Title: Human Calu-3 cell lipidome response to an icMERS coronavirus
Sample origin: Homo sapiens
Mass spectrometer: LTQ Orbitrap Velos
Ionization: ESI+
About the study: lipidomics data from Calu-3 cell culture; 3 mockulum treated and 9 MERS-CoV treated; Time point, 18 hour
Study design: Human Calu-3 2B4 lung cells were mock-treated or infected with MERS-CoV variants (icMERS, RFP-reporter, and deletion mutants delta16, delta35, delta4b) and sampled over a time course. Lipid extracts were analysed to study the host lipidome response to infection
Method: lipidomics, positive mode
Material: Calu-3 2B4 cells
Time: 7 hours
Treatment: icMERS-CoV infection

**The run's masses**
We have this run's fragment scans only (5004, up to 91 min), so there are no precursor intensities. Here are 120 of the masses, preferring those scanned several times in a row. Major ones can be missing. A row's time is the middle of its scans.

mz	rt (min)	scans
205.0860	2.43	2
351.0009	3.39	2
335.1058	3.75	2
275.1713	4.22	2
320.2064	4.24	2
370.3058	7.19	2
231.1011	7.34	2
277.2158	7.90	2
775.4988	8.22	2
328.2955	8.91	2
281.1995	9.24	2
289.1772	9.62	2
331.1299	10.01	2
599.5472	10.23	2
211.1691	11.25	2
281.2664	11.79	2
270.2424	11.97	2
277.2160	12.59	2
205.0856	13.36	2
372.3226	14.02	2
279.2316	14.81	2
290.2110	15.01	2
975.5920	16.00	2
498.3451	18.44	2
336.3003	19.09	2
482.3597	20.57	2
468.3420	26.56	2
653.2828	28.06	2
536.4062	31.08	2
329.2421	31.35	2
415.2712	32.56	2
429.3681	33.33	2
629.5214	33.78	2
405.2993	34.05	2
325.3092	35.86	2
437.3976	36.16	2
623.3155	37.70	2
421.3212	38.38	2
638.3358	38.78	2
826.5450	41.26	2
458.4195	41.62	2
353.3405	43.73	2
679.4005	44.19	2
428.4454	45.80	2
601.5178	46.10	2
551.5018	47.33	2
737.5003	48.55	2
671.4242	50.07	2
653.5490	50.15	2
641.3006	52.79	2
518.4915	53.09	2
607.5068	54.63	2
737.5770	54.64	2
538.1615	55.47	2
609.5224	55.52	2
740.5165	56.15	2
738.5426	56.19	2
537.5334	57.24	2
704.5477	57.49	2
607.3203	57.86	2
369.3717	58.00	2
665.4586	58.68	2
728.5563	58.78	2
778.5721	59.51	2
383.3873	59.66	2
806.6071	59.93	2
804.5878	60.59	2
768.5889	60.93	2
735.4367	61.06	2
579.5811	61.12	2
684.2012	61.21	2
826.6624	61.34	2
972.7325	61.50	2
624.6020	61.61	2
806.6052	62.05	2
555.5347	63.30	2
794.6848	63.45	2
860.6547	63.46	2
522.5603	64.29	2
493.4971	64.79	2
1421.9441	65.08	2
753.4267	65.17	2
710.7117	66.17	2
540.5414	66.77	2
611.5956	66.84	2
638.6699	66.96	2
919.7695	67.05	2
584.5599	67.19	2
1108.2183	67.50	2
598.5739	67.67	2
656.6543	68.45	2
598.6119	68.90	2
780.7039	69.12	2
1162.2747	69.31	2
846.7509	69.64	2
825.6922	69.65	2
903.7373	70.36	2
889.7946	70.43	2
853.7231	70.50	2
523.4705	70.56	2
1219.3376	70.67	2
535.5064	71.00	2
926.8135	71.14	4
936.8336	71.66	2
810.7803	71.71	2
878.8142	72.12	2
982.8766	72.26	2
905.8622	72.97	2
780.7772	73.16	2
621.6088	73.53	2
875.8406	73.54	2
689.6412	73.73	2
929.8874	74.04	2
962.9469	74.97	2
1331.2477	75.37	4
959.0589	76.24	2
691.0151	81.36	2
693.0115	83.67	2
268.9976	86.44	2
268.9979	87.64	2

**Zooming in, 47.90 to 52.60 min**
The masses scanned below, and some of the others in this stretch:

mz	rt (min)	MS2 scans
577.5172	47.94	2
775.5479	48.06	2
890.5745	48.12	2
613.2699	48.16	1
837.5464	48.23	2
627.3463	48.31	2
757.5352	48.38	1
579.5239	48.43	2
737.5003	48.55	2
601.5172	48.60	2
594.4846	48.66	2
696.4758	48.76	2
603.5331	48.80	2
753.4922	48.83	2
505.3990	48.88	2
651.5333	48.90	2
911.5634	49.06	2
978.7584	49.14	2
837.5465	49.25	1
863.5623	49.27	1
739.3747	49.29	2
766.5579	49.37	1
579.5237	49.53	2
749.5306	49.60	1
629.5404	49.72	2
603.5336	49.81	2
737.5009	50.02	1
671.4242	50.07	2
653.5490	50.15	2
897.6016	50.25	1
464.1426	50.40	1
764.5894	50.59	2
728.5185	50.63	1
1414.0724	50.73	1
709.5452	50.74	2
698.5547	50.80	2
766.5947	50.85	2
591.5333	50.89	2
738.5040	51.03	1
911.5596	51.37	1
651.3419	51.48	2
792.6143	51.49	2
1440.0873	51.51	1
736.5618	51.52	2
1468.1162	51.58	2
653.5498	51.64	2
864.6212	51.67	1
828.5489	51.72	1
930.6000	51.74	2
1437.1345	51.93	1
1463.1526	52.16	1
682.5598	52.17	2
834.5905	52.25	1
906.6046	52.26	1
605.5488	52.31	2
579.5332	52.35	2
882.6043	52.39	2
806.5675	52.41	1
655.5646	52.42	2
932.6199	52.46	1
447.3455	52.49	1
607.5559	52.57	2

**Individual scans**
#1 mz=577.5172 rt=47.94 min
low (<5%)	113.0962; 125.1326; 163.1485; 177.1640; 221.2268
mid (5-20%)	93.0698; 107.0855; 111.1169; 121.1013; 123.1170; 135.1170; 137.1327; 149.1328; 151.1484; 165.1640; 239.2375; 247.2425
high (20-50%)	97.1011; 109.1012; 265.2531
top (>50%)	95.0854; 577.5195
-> Ion formula C37H69O4+; adduct and structure open. Estimated probability 1.00.

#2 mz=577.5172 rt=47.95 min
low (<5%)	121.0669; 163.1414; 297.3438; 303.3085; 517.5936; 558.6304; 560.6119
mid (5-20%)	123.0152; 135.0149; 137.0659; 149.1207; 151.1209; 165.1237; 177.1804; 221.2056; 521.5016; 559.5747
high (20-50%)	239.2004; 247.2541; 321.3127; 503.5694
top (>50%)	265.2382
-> Ion formula C37H69O4+; adduct and structure open. A better scan would help confirm this. Much of the strong signal is not assigned to this ion.

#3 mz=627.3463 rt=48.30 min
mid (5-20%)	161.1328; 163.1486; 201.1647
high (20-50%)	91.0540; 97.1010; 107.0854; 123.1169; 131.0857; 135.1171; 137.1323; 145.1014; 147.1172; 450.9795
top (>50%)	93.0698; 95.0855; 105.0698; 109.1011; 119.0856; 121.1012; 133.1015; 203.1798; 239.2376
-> Fragments with one fitting formula: 133.1015 C10H13+, 119.0856 C9H11+, 109.1011 C8H13+, 95.0855 C7H11+, 93.0698 C7H9+. Candidate ion formulas, none certain: C31H51N2O11+, score 0.20.

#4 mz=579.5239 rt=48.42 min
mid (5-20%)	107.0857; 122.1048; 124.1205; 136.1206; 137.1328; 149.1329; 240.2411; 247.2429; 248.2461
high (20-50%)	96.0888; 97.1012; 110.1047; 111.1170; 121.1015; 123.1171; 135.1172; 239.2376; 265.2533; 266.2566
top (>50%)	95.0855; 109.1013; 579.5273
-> Fragments with one fitting formula: 135.1172 C10H15+, 121.1015 C9H13+, 109.1013 C8H13+, 97.1012 C7H13+, 95.0855 C7H11+. Candidate ion formulas, none certain: C39H67N2O+, score 0.12.

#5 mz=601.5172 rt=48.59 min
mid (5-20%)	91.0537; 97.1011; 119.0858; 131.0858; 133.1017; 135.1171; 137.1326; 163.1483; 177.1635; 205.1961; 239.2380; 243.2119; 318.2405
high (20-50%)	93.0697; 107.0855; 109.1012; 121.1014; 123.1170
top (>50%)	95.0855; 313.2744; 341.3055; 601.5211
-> Tentative composition C39H69O4+.

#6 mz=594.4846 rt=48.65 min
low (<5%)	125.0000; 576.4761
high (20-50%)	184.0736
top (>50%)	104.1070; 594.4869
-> Ion formula C32H69NO6P+; adduct and structure open. Estimated probability 1.00.

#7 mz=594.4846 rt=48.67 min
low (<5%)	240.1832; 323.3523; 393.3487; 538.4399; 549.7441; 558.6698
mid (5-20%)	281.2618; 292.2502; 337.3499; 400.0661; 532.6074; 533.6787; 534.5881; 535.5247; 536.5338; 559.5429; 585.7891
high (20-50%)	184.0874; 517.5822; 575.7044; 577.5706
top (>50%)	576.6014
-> Ion formula C32H69NO6P+; adduct and structure open. A better scan would help confirm this. Much of the strong signal is not assigned to this ion.

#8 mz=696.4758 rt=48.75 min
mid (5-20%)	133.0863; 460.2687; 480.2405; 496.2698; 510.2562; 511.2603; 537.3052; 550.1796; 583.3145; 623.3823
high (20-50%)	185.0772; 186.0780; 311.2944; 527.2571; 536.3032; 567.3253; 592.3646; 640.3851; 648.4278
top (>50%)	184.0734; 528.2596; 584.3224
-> Tentative composition C42H67NO5P+. A better scan would help confirm this.

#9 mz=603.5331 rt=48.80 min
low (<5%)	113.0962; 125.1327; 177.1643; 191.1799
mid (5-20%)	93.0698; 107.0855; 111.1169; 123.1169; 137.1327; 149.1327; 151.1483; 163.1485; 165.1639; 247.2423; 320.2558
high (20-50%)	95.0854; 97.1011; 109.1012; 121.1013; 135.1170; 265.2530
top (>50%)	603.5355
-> Likely formula C39H72O5 ([M+H-H2O]+, ion C39H71O4+). Estimated probability 0.96. Class: Glycerolipids.

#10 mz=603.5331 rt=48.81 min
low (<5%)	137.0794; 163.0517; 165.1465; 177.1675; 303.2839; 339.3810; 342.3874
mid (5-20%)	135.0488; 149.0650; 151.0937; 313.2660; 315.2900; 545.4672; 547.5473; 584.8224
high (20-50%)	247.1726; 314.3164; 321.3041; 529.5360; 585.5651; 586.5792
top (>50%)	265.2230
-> Neutral losses: C2H2O3 to 529.5360. Tentative composition C39H71O4+. Much of the strong signal is not assigned to this ion.

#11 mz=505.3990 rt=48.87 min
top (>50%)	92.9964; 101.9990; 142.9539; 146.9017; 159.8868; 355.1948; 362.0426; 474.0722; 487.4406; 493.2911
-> Reads as siloxane background ion. A better scan would help confirm this. Estimated probability 0.93.

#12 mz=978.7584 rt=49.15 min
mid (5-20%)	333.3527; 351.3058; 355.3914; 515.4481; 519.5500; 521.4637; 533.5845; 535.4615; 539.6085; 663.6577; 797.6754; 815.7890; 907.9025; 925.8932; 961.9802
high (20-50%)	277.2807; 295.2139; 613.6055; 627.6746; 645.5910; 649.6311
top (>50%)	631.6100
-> Tentative composition C57H104NO11+. A better scan would help confirm this.

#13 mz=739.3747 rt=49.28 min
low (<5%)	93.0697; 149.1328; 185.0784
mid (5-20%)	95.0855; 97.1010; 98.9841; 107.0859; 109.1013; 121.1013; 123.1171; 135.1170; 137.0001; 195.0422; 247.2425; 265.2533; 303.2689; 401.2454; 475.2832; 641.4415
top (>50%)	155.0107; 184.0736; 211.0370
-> Fragments with one fitting formula: 135.1170 C10H15+, 121.1013 C9H13+, 109.1013 C8H13+, 107.0859 C8H11+, 95.0855 C7H11+.

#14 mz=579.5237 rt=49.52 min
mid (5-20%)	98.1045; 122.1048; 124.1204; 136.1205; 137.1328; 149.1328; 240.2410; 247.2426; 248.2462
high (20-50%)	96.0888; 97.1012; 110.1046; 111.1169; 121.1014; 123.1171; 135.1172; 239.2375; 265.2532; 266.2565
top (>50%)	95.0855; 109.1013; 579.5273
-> Fragments with one fitting formula: 135.1172 C10H15+, 123.1171 C9H15+, 109.1013 C8H13+, 97.1012 C7H13+, 95.0855 C7H11+. Candidate ion formulas, none certain: C39H67N2O+, score 0.14.

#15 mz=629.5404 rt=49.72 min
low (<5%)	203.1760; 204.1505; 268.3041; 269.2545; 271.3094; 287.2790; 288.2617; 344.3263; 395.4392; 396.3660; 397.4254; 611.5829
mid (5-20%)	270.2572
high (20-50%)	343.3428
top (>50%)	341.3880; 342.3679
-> Tentative composition C41H71O4+. What was isolated is the M+2 isotope of that ion.

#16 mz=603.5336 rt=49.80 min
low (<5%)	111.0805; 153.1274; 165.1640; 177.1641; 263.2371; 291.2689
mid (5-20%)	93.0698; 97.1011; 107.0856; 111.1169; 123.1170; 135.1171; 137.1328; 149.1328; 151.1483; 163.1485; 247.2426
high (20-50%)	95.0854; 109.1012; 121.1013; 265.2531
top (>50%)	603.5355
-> Likely formula C39H72O5 ([M+H-H2O]+, ion C39H71O4+). Estimated probability 0.96.

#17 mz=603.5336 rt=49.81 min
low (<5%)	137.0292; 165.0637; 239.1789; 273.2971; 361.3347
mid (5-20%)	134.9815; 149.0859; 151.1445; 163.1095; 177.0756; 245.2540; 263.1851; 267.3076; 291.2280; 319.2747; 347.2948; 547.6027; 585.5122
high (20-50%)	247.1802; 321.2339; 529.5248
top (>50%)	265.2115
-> Tentative composition C39H71O4+. A better scan would help confirm this. Much of the strong signal is not assigned to this ion.

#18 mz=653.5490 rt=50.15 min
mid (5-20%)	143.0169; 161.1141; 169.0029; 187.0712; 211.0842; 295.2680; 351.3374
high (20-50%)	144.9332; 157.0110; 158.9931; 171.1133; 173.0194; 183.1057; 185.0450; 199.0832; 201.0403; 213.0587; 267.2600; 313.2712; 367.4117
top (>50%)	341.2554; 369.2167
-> Ion formula C43H73O4+; adduct and structure open. A better scan would help confirm this. Much of the strong signal is not assigned to this ion.

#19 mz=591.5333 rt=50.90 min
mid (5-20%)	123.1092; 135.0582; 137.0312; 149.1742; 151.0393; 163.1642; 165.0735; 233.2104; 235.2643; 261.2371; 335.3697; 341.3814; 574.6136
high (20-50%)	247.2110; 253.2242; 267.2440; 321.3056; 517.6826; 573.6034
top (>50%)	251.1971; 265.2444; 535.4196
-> Tentative composition C38H71O4+. Much of the strong signal is not assigned to this ion.

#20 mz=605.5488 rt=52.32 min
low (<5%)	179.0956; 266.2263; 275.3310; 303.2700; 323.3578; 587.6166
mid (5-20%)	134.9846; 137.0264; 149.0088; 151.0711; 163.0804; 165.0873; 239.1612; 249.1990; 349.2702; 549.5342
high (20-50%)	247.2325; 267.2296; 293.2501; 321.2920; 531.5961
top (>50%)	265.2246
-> Ion formula C39H73O4+; adduct and structure open. A better scan would help confirm this. Much of the strong signal is not assigned to this ion.

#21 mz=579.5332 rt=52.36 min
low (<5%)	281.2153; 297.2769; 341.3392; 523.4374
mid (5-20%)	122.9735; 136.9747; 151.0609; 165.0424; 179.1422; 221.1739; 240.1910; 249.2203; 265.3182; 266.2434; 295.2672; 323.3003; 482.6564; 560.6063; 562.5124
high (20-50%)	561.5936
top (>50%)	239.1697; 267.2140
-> Ion formula C37H71O4+; adduct and structure open. A better scan would help confirm this. Much of the strong signal is not assigned to this ion.

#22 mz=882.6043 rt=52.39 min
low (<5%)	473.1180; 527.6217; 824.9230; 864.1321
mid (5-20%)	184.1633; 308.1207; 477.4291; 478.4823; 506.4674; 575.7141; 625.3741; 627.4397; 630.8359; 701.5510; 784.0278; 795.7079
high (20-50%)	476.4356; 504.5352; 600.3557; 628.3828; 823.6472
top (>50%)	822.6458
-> Tentative composition C45H89NO13P+. This ion alone may not settle the call.

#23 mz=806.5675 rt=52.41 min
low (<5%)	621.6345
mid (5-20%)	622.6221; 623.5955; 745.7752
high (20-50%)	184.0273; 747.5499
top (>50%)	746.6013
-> Tentative composition C46H81NO8P+. A better scan would help confirm this. Much of the strong signal is not assigned to this ion.

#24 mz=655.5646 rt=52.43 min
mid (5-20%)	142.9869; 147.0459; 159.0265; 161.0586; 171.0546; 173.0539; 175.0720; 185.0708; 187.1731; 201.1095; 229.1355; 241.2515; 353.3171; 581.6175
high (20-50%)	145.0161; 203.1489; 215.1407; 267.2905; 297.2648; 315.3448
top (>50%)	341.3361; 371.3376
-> Ion formula C43H75O4+; adduct and structure open. A better scan would help confirm this. Much of the strong signal is not assigned to this ion.

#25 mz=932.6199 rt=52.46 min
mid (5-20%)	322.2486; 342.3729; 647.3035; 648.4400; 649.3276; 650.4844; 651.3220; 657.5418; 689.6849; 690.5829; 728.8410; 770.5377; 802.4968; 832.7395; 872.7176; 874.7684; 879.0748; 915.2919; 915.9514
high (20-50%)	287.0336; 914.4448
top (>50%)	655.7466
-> Tentative composition C49H91NO13P+. Much of the strong signal is not assigned to this ion.

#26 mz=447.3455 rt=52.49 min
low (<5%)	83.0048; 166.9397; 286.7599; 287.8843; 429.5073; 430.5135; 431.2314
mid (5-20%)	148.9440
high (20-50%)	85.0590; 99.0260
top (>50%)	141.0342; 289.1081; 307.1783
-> Tentative composition C28H47O4+. A better scan would help confirm this. Much of the strong signal is not assigned to this ion.

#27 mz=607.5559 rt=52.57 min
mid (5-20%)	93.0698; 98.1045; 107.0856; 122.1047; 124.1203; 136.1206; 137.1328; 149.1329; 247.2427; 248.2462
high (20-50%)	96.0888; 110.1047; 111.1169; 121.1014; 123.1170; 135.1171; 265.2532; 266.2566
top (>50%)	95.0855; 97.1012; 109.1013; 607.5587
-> Tentative composition C39H73O4+.

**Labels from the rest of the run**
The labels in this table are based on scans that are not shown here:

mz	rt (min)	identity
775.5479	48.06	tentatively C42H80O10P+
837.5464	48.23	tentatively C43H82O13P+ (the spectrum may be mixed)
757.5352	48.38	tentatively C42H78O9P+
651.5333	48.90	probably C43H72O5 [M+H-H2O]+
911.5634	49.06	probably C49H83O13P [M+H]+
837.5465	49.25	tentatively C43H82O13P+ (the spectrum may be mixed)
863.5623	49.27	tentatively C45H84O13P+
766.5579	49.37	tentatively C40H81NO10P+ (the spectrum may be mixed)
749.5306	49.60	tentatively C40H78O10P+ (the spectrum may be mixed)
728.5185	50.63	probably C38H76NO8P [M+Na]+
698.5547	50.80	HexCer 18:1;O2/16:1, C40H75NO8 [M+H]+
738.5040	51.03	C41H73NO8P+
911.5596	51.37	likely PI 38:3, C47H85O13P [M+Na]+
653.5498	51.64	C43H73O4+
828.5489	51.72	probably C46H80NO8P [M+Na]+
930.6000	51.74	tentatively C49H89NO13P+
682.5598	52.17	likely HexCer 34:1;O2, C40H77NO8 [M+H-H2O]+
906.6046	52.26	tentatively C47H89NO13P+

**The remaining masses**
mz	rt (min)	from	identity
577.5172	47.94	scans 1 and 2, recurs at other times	C37H69O4+ (perhaps background, or a peak's tail)
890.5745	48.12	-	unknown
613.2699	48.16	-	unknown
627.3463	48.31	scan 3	unknown
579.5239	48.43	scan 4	unknown
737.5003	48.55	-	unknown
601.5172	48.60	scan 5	tentatively C39H69O4+
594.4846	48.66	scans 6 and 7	C32H69NO6P+
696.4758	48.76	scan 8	tentatively C42H67NO5P+
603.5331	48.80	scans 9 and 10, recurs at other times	probably C39H72O5 [M+H-H2O]+ (perhaps background, or a peak's tail)
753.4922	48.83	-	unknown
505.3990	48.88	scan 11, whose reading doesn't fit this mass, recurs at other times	unknown (perhaps background, or a peak's tail)
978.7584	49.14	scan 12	tentatively C57H104NO11+
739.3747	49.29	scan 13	unknown
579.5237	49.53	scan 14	unknown
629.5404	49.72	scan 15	perhaps an isotope peak of C41H71O4+
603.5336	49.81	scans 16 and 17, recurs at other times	probably C39H72O5 [M+H-H2O]+ (perhaps background, or a peak's tail)
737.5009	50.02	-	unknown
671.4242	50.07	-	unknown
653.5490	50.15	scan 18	probably C43H73O4+ (the spectrum may be mixed)
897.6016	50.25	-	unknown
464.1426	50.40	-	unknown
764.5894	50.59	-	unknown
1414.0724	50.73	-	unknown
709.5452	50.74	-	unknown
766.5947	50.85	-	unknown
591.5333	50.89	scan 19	tentatively C38H71O4+ (the spectrum may be mixed)
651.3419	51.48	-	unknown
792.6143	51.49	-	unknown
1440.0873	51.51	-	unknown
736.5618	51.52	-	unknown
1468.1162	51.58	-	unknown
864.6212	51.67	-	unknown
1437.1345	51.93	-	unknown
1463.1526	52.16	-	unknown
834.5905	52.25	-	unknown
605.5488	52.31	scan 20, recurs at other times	probably C39H73O4+ (the spectrum may be mixed) (perhaps background, or a peak's tail)
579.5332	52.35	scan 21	probably C37H71O4+ (the spectrum may be mixed)
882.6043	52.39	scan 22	tentatively C45H89NO13P+
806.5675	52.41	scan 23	tentatively C46H81NO8P+ (the spectrum may be mixed)
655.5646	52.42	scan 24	probably C43H75O4+ (the spectrum may be mixed)
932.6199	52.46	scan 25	tentatively C49H91NO13P+ (the spectrum may be mixed)
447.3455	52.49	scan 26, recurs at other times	tentatively C28H47O4+ (the spectrum may be mixed) (perhaps background, or a peak's tail)
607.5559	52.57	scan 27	perhaps an isotope peak of C39H73O4+